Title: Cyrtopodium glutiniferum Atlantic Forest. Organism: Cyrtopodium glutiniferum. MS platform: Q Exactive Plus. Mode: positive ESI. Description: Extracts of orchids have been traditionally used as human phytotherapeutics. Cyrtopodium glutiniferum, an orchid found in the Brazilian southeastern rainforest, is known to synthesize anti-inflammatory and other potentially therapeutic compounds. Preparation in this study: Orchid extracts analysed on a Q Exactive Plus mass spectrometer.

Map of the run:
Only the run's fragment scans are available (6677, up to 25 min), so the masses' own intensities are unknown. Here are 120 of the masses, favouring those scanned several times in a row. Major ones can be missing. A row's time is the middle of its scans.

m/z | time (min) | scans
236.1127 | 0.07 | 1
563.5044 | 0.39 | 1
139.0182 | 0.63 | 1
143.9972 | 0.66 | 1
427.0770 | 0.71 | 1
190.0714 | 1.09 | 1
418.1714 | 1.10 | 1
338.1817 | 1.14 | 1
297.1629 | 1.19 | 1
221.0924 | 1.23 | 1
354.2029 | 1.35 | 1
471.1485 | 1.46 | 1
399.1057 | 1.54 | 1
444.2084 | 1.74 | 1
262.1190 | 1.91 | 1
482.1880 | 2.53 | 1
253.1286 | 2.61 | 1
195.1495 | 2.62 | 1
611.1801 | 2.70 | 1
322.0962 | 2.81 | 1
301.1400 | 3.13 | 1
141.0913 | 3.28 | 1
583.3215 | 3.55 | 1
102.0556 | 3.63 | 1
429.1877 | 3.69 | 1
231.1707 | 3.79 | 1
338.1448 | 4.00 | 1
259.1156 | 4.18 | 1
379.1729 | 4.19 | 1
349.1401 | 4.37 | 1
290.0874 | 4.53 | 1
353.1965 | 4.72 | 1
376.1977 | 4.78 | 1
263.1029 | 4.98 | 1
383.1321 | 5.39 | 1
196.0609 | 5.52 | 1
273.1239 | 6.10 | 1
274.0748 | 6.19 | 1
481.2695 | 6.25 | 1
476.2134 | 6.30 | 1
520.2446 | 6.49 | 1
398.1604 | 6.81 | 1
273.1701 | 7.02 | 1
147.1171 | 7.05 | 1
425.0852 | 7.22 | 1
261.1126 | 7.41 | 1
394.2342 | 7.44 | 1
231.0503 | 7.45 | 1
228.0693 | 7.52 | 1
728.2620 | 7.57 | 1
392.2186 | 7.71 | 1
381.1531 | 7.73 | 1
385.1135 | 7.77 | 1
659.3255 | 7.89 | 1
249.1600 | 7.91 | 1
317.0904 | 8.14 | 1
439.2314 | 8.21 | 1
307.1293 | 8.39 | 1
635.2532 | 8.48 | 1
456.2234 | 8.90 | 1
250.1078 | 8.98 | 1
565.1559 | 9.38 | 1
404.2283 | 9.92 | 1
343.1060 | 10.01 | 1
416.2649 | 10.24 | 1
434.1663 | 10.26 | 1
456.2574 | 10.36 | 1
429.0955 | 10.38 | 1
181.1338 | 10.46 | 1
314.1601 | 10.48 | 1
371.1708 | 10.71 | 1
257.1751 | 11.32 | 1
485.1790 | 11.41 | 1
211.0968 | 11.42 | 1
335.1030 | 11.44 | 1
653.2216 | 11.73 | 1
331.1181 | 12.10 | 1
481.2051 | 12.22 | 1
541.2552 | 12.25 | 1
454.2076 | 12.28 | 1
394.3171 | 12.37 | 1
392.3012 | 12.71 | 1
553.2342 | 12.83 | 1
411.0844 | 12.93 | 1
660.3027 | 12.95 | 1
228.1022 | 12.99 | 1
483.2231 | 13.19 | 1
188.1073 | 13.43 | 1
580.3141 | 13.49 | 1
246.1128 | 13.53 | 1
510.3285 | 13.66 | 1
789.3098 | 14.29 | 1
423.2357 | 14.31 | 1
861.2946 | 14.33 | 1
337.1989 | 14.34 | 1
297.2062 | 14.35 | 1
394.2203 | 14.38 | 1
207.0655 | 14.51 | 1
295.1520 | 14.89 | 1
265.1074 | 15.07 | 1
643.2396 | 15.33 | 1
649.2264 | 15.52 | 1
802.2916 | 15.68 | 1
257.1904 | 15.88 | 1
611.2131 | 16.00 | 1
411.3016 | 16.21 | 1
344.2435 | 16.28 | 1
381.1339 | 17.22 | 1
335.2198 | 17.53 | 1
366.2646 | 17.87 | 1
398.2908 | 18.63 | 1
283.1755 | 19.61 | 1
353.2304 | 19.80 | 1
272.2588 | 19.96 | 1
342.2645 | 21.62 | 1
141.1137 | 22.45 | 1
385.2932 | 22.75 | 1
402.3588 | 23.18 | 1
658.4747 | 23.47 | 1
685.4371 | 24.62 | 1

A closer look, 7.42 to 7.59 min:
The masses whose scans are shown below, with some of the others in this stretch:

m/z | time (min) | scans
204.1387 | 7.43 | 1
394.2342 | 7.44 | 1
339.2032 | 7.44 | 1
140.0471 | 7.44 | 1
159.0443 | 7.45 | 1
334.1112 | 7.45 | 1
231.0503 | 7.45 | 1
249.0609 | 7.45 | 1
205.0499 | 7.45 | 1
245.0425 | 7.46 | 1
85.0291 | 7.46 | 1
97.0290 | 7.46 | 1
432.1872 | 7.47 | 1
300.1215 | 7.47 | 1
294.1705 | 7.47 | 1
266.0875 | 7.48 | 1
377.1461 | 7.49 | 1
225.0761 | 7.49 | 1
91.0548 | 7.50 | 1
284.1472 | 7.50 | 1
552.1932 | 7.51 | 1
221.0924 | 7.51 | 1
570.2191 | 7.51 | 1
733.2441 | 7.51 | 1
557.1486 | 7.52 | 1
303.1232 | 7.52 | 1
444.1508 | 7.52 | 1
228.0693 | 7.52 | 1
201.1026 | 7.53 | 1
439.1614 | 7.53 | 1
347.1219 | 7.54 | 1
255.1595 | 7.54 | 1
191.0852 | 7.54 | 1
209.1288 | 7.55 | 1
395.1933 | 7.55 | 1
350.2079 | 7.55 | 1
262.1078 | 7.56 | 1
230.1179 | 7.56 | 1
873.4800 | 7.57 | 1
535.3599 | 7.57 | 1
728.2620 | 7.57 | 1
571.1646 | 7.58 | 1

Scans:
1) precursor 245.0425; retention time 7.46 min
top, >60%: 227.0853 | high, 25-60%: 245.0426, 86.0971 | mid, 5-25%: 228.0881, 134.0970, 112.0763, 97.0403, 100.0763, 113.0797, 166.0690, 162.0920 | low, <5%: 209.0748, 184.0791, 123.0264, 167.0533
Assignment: By mass alone: 112.0763 C6H10NO+, 100.0763 C5H10NO+, 97.0403 C4H5N2O+.

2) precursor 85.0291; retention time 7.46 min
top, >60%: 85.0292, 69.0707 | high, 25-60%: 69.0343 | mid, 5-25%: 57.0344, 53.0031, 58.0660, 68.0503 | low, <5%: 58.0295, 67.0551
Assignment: Best ion formula, uncertain: C4H5O2+.

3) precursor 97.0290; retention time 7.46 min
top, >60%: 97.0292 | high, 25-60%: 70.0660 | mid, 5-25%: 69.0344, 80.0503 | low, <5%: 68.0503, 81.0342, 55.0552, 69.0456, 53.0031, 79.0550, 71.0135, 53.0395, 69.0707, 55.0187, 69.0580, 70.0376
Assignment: Losses from the precursor: CO to 69.0344. By mass alone: 81.0342 C5H5O+, 71.0135 C3H3O2+, 69.0344 C4H5O+.

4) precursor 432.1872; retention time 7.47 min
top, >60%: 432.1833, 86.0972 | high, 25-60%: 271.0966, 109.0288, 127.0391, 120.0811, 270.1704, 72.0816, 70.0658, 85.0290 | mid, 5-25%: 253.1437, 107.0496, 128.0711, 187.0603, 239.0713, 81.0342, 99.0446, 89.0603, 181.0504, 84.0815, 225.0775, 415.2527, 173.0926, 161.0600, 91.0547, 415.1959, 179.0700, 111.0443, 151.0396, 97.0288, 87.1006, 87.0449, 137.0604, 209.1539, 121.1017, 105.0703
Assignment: By mass alone: 173.0926 C7H13N2O3+, 137.0604 C8H9O2+, 128.0711 C6H10NO2+, 121.1017 C9H13+, 120.0811 C8H10N+, 111.0443 C6H7O2+, 109.0288 C6H5O2+, 107.0496 C7H7O+, 105.0703 C8H9+, 99.0446 C5H7O2+, 97.0288 C5H5O2+, 91.0547 C7H7+, 89.0603 C4H9O2+, 87.0449 C4H7O2+, 86.0972 C5H12N+, 85.0290 C4H5O2+, 84.0815 C5H10N+, 81.0342 C5H5O+, 72.0816 C4H10N+, 70.0658 C4H8N+.

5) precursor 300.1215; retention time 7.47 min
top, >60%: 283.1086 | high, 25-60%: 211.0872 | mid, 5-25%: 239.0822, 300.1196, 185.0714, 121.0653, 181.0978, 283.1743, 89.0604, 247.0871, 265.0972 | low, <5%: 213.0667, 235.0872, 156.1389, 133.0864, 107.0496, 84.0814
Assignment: Best ion formula, uncertain: C12H23KNO5+. Another ion of the same compound would help confirm this. Much of the strong signal is not assigned to this ion.

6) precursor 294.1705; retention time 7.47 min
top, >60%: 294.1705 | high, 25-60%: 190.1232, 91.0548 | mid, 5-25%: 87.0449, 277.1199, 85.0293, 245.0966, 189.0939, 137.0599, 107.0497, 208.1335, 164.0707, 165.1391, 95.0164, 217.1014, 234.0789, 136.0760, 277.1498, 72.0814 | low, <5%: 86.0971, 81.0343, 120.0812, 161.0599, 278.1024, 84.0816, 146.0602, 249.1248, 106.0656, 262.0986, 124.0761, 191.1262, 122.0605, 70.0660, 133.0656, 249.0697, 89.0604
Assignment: Best ion formula, uncertain: C16H24NO4+. Confidence 0.83.
Fragment ions:
  294.1705: precursor
  208.1335: C12H18NO2+ loss of C4H6O2
  190.1232: C12H16NO+
  164.0707: C9H10NO2+
  161.0599: C10H9O2+
  146.0602: C9H8NO+
  137.0599: C8H9O2+
  136.0760: C8H10NO+
  133.0656: C9H9O+
  124.0761: C7H10NO+
  122.0605: C7H8NO+
  120.0812: C8H10N+
  107.0497: C7H7O+
  106.0656: C7H8N+
  91.0548: C7H7+
  87.0449: C4H7O2+
  86.0971: C5H12N+
  85.0293: C4H5O2+
  84.0816: C5H10N+
  81.0343: C5H5O+
  72.0814: C4H10N+
  70.0660: C4H8N+

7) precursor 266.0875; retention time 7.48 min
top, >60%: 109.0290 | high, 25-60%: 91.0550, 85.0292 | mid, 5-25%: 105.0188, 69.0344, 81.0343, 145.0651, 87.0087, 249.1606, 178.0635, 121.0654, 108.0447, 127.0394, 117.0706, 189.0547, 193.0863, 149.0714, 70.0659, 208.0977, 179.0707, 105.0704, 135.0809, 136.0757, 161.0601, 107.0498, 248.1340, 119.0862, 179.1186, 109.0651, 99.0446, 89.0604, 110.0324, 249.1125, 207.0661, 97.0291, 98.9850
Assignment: C9H16NO8+; most likely C9H15NO8 as [M+H]+. No structure assigned. This scan alone may not settle the call. Confidence 0.77.
Fragment ions:
  136.0757: C8H10NO+
  127.0394: C6H7O3+
  121.0654: C8H9O+
  109.0651: C7H9O+
  109.0290: C6H5O2+
  108.0447: C6H6NO+
  107.0498: C7H7O+
  105.0704: C8H9+
  105.0188: C3H5O4+
  99.0446: C5H7O2+
  97.0291: C5H5O2+
  91.0550: C7H7+
  89.0604: C4H9O2+
  87.0087: C3H3O3+
  85.0292: C4H5O2+
  81.0343: C5H5O+
  70.0659: C4H8N+
  69.0344: C4H5O+

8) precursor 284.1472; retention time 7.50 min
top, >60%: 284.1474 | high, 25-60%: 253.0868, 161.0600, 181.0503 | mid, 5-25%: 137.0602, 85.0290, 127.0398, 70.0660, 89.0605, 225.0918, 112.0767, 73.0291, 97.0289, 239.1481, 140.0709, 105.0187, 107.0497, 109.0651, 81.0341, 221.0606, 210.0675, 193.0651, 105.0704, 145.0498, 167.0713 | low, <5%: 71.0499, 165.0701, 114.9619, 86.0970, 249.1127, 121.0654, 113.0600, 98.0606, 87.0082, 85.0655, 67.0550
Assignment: Best ion formula, uncertain: C12H23NNaO5+. Another ion of the same compound would help confirm this. Confidence 0.85.
Fragment ions:
  284.1474: precursor
  167.0713: C9H11O3+
  161.0600: C10H9O2+
  145.0498: C6H9O4+
  140.0709: C7H10NO2+
  137.0602: C8H9O2+
  127.0398: C6H7O3+
  121.0654: C8H9O+
  113.0600: C6H9O2+
  112.0767: C6H10NO+
  109.0651: C7H9O+
  107.0497: C7H7O+
  105.0704: C8H9+
  105.0187: C3H5O4+
  98.0606: C5H8NO+
  97.0289: C5H5O2+
  89.0605: C4H9O2+
  87.0082: C3H3O3+
  86.0970: C5H12N+
  85.0655: C5H9O+
  85.0290: C4H5O2+
  81.0341: C5H5O+
  73.0291: C3H5O2+
  71.0499: C4H7O+
  70.0660: C4H8N+
  67.0550: C5H7+

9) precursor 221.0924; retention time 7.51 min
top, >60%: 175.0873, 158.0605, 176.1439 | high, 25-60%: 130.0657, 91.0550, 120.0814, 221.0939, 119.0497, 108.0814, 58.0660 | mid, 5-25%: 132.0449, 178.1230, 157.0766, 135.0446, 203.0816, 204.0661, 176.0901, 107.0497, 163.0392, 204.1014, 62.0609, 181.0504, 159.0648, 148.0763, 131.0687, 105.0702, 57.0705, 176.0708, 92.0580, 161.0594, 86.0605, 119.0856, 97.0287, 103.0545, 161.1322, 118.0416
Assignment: C11H13N2O3+; most likely C11H12N2O3 as [M+H]+. No structure assigned. Confidence 0.83.
Fragment ions:
  221.0939: precursor
  204.0661: C11H10NO3+ loss of NH3
  176.0708: C10H10NO2+ loss of CH3NO
  175.0873: C10H11N2O+ loss of CH2O2
  163.0392: C9H7O3+ loss of C2H6N2
  158.0605: C10H8NO+ loss of CH5NO2
  157.0766: C10H9N2+ loss of CH2O2 + H2O
  148.0763: C9H10NO+ loss of C2H3NO2
  135.0446: C8H7O2+ loss of C3H6N2O
  132.0449: C8H6NO+ loss of C3H7NO2
  130.0657: C9H8N+ loss of C2H5NO3
  120.0814: C8H10N+
  119.0856: C9H11+
  119.0497: C8H7O+
  108.0814: C7H10N+
  107.0497: C7H7O+
  105.0702: C8H9+
  103.0545: C8H7+
  97.0287: C5H5O2+
  91.0550: C7H7+
  86.0605: C4H8NO+
  62.0609: C2H8NO+
  58.0660: C3H8N+
  57.0705: C4H9+
Possible structures for C11H12N2O3 [M+H]+ (probability):
  Oxindolylalanine, NC(CC1C(=O)Nc2ccccc21)C(=O)O 0.41
  not listed 0.59

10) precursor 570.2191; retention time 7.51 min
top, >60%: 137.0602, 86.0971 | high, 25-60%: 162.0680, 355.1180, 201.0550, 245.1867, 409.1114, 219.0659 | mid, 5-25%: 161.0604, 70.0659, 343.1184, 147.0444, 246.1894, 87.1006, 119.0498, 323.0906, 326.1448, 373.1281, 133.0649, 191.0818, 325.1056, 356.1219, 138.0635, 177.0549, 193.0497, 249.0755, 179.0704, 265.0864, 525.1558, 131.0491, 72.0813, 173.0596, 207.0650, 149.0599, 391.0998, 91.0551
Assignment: By mass alone: 91.0551 C7H7+, 86.0971 C5H12N+, 72.0813 C4H10N+, 70.0659 C4H8N+.

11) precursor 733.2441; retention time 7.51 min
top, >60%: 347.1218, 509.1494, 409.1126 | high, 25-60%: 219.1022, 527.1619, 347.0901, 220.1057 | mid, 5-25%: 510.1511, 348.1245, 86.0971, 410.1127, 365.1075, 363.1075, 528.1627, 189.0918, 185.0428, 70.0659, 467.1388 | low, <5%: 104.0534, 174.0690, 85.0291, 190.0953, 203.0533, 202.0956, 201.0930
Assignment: By mass alone: 86.0971 C5H12N+, 70.0659 C4H8N+.

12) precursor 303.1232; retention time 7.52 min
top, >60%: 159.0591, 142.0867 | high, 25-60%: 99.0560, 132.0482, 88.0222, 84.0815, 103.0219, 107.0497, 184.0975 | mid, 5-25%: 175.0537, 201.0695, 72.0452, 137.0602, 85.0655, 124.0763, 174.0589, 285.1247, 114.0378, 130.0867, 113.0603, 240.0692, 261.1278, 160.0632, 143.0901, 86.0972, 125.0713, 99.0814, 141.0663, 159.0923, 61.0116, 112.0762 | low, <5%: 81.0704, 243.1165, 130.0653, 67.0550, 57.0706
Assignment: By mass alone: 159.0923 C10H11N2+, 142.0867 C7H12NO2+, 141.0663 C6H9N2O2+, 130.0867 C6H12NO2+, 125.0713 C6H9N2O+, 124.0763 C7H10NO+, 113.0603 C6H9O2+, 112.0762 C6H10NO+, 107.0497 C7H7O+, 99.0814 C6H11O+, 99.0560 C4H7N2O+, 86.0972 C5H12N+, 85.0655 C5H9O+, 84.0815 C5H10N+, 72.0452 C3H6NO+.

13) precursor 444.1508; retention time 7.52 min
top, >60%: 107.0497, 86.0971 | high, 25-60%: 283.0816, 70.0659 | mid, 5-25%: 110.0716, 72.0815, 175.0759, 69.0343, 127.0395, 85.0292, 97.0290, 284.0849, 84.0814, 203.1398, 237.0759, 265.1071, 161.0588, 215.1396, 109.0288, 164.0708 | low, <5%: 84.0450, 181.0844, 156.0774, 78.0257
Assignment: By mass alone: 127.0395 C6H7O3+, 110.0716 C5H8N3+, 109.0288 C6H5O2+, 107.0497 C7H7O+, 97.0290 C5H5O2+, 86.0971 C5H12N+, 85.0292 C4H5O2+, 84.0814 C5H10N+, 72.0815 C4H10N+, 70.0659 C4H8N+, 69.0343 C4H5O+.

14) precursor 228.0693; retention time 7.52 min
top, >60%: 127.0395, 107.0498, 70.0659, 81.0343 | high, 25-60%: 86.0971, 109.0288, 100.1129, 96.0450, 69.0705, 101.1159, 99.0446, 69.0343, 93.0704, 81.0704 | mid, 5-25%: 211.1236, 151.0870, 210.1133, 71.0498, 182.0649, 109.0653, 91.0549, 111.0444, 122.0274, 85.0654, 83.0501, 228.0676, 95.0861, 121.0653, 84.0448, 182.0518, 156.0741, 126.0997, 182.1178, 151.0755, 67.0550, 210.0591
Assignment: Likely 2-[(2-hydroxyphenyl)methylamino]-3-sulfanylpropanoic acid, O=C(O)C(CS)NCc1ccccc1O or a close isomer (C10H13NO3S, [M+H]+). Confidence 0.76.
Fragment ions:
  228.0676: precursor
  210.0591: C10H12NO2S+ loss of H2O
  182.0649: C9H12NOS+ loss of CH2O2
  151.0755: C9H11O2+ loss of CH3NOS
  127.0395: C6H7O3+
  122.0274: C3H8NO2S+
  121.0653: C8H9O+
  111.0444: C6H7O2+
  109.0653: C7H9O+
  109.0288: C6H5O2+
  107.0498: C7H7O+
  99.0446: C5H7O2+
  96.0450: C5H6NO+
  95.0861: C7H11+
  93.0704: C7H9+
  91.0549: C7H7+
  85.0654: C5H9O+
  84.0448: C4H6NO+
  83.0501: C5H7O+
  81.0704: C6H9+
  81.0343: C5H5O+
  71.0498: C4H7O+
  70.0659: C4H8N+
  69.0705: C5H9+
  69.0343: C4H5O+
  67.0550: C5H7+
Possible structures for C10H13NO3S [M+H]+ (probability):
  2-[(2-hydroxyphenyl)methylamino]-3-sulfanylpropanoic acid, O=C(O)C(CS)NCc1ccccc1O 0.22
  not listed 0.78

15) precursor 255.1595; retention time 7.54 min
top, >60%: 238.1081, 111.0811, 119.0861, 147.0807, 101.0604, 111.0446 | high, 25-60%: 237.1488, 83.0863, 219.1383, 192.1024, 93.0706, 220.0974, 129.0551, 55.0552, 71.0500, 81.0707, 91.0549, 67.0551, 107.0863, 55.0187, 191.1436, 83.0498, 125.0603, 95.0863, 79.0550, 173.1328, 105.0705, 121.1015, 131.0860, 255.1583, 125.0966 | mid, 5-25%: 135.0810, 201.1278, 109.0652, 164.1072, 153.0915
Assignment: Losses from the precursor: H2O to 237.1488, 2 H2O to 219.1383, 3 H2O to 201.1278, CH2O2 + H2O to 191.1436. By mass alone: 135.0810 C9H11O+, 129.0551 C6H9O3+, 125.0966 C8H13O+, 125.0603 C7H9O2+, 121.1015 C9H13+, 119.0861 C9H11+, 111.0811 C7H11O+, 111.0446 C6H7O2+, 109.0652 C7H9O+, 107.0863 C8H11+, 105.0705 C8H9+, 101.0604 C5H9O2+, 95.0863 C7H11+, 93.0706 C7H9+, 91.0549 C7H7+, 83.0863 C6H11+, 83.0498 C5H7O+, 81.0707 C6H9+, 79.0550 C6H7+, 71.0500 C4H7O+, 67.0551 C5H7+.

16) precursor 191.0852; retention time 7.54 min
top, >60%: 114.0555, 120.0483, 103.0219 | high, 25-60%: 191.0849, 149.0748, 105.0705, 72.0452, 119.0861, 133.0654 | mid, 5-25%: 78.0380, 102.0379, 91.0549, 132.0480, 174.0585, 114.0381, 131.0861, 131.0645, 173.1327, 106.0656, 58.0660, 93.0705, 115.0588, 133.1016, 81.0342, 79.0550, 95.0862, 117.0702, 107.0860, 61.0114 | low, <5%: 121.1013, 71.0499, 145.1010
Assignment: C7H15N2O2S+; most likely C7H14N2O2S as [M+H]+. No structure assigned. Confidence 0.86.
Fragment ions:
  191.0849: precursor
  174.0585: C7H12NO2S+ loss of NH3
  149.0748: C5H13N2OS+ loss of C2H2O
  132.0480: C5H10NOS+ loss of C2H5NO
  131.0645: C5H11N2S+ loss of C2H4O2
  120.0483: C4H10NOS+ loss of C3H5NO
  114.0555: C5H8NO2+ loss of C2H7NS
  114.0381: C5H8NS+ loss of C2H7NO2
  106.0656: C7H8N+
  103.0219: C4H7OS+ loss of C3H8N2O
  102.0379: C4H8NS+ loss of C3H7NO2
  95.0862: C7H11+ loss of H4N2O2S
  93.0705: C7H9+
  91.0549: C7H7+
  81.0342: C5H5O+
  79.0550: C6H7+
  78.0380: C2H8NS+
  72.0452: C3H6NO+
  61.0114: C2H5S+
  58.0660: C3H8N+
Possible structures for C7H14N2O2S [M+H]+ (probability):
  S-[2-(3-aminopropanoylamino)ethyl] ethanethioate, CC(=O)SCCNC(=O)CCN 0.30
  CC(=O)NCCC(=O)SCCN (in silico) 0.04
  not listed 0.66

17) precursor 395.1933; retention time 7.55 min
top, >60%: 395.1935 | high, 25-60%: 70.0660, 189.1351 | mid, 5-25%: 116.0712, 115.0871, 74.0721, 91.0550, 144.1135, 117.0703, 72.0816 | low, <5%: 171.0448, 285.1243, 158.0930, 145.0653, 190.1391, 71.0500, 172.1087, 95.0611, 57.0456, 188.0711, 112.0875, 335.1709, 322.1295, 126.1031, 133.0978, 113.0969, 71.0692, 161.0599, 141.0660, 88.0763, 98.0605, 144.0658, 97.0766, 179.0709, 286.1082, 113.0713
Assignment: C18H27N4O6+; most likely C18H26N4O6 as [M+H]+. No structure assigned. Confidence 0.79.
Fragment ions:
  395.1935: precursor
  322.1295: C16H20NO6+ loss of C2H7N3
  285.1243: C16H17N2O3+
  189.1351: C7H17N4O2+
  188.0711: C11H10NO2+
  172.1087: C7H14N3O2+
  171.0448: C11H7O2+
  161.0599: C10H9O2+
  158.0930: C6H12N3O2+
  145.0653: C10H9O+
  144.1135: C6H14N3O+
  141.0660: C6H9N2O2+
  133.0978: C5H13N2O2+
  126.1031: C6H12N3+
  117.0703: C9H9+
  116.0712: C5H10NO2+
  115.0871: C5H11N2O+
  113.0969: C7H13O+
  112.0875: C5H10N3+
  95.0611: C5H7N2+
  91.0550: C7H7+
  88.0763: C4H10NO+
  72.0816: C4H10N+
  71.0500: C4H7O+
  70.0660: C4H8N+
  57.0456: C2H5N2+

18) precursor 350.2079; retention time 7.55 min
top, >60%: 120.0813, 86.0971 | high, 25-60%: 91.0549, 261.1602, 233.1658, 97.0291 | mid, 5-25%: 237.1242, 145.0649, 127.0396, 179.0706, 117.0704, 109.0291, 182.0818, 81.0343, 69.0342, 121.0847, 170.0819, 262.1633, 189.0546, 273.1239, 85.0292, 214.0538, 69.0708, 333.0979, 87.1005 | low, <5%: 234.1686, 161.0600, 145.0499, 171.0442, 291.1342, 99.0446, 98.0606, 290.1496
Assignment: Tentatively Ile-Phe-Ala, CCC(C)C(N)C(=O)NC(Cc1ccccc1)C(=O)NC(C)C(=O)O or a related isomer (C18H27N3O4, [M+H]+). Confidence 0.52.
Fragment ions:
  273.1239: C15H17N2O3+
  261.1602: C15H21N2O2+ loss of C3H7NO2
  237.1242: C12H17N2O3+
  233.1658: C14H21N2O+
  182.0818: C9H12NO3+
  179.0706: C10H11O3+
  171.0442: C11H7O2+
  170.0819: C8H12NO3+
  161.0600: C10H9O2+
  145.0649: C10H9O+
  145.0499: C6H9O4+
  127.0396: C6H7O3+
  120.0813: C8H10N+
  117.0704: C9H9+
  109.0291: C6H5O2+
  97.0291: C5H5O2+
  91.0549: C7H7+
  86.0971: C5H12N+
  85.0292: C4H5O2+
  81.0343: C5H5O+
  69.0708: C5H9+
  69.0342: C4H5O+
Possible structures for C18H27N3O4 [M+H]+ (probability):
  Ile-Phe-Ala, CCC(C)C(N)C(=O)NC(Cc1ccccc1)C(=O)NC(C)C(=O)O 0.29
  not listed 0.71

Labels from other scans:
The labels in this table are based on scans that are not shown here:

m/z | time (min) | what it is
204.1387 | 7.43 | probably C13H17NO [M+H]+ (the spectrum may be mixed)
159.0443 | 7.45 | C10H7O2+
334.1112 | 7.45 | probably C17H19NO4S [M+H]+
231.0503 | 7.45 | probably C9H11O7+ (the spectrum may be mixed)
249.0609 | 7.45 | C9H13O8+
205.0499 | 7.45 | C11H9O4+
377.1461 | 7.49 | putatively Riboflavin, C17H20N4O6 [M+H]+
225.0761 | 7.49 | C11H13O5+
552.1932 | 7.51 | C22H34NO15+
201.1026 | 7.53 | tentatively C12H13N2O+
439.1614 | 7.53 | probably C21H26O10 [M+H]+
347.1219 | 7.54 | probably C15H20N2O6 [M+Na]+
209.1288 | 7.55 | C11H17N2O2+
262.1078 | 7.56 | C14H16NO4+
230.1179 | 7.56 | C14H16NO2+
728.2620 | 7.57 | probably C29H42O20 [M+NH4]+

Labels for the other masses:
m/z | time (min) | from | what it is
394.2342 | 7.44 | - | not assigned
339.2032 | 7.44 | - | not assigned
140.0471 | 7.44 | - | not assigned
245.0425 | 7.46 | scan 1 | not assigned
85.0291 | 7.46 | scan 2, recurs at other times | tentatively C4H5O2+ (perhaps background, or a peak's tail)
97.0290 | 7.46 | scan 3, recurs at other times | not assigned (perhaps background, or a peak's tail)
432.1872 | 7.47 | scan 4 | not assigned
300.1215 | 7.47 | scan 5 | tentatively C12H23KNO5+ (the spectrum may be mixed)
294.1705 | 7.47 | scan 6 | tentatively C16H24NO4+
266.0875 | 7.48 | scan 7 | probably C9H15NO8 [M+H]+
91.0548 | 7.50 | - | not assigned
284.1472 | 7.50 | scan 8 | tentatively C12H23NNaO5+
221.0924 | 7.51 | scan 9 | probably C11H12N2O3 [M+H]+
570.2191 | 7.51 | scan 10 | not assigned
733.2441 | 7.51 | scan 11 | not assigned
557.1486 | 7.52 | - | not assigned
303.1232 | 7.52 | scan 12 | not assigned
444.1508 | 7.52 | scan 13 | not assigned
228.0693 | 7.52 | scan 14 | likely 2-[(2-hydroxyphenyl)methylamino]-3-sulfanylpropanoic acid or an isomer, C10H13NO3S [M+H]+
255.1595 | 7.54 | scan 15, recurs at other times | not assigned (perhaps background, or a peak's tail)
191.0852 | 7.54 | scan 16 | probably C7H14N2O2S [M+H]+
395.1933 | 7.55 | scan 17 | probably C18H26N4O6 [M+H]+
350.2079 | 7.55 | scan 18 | tentatively Ile-Phe-Ala or an isomer, C18H27N3O4 [M+H]+
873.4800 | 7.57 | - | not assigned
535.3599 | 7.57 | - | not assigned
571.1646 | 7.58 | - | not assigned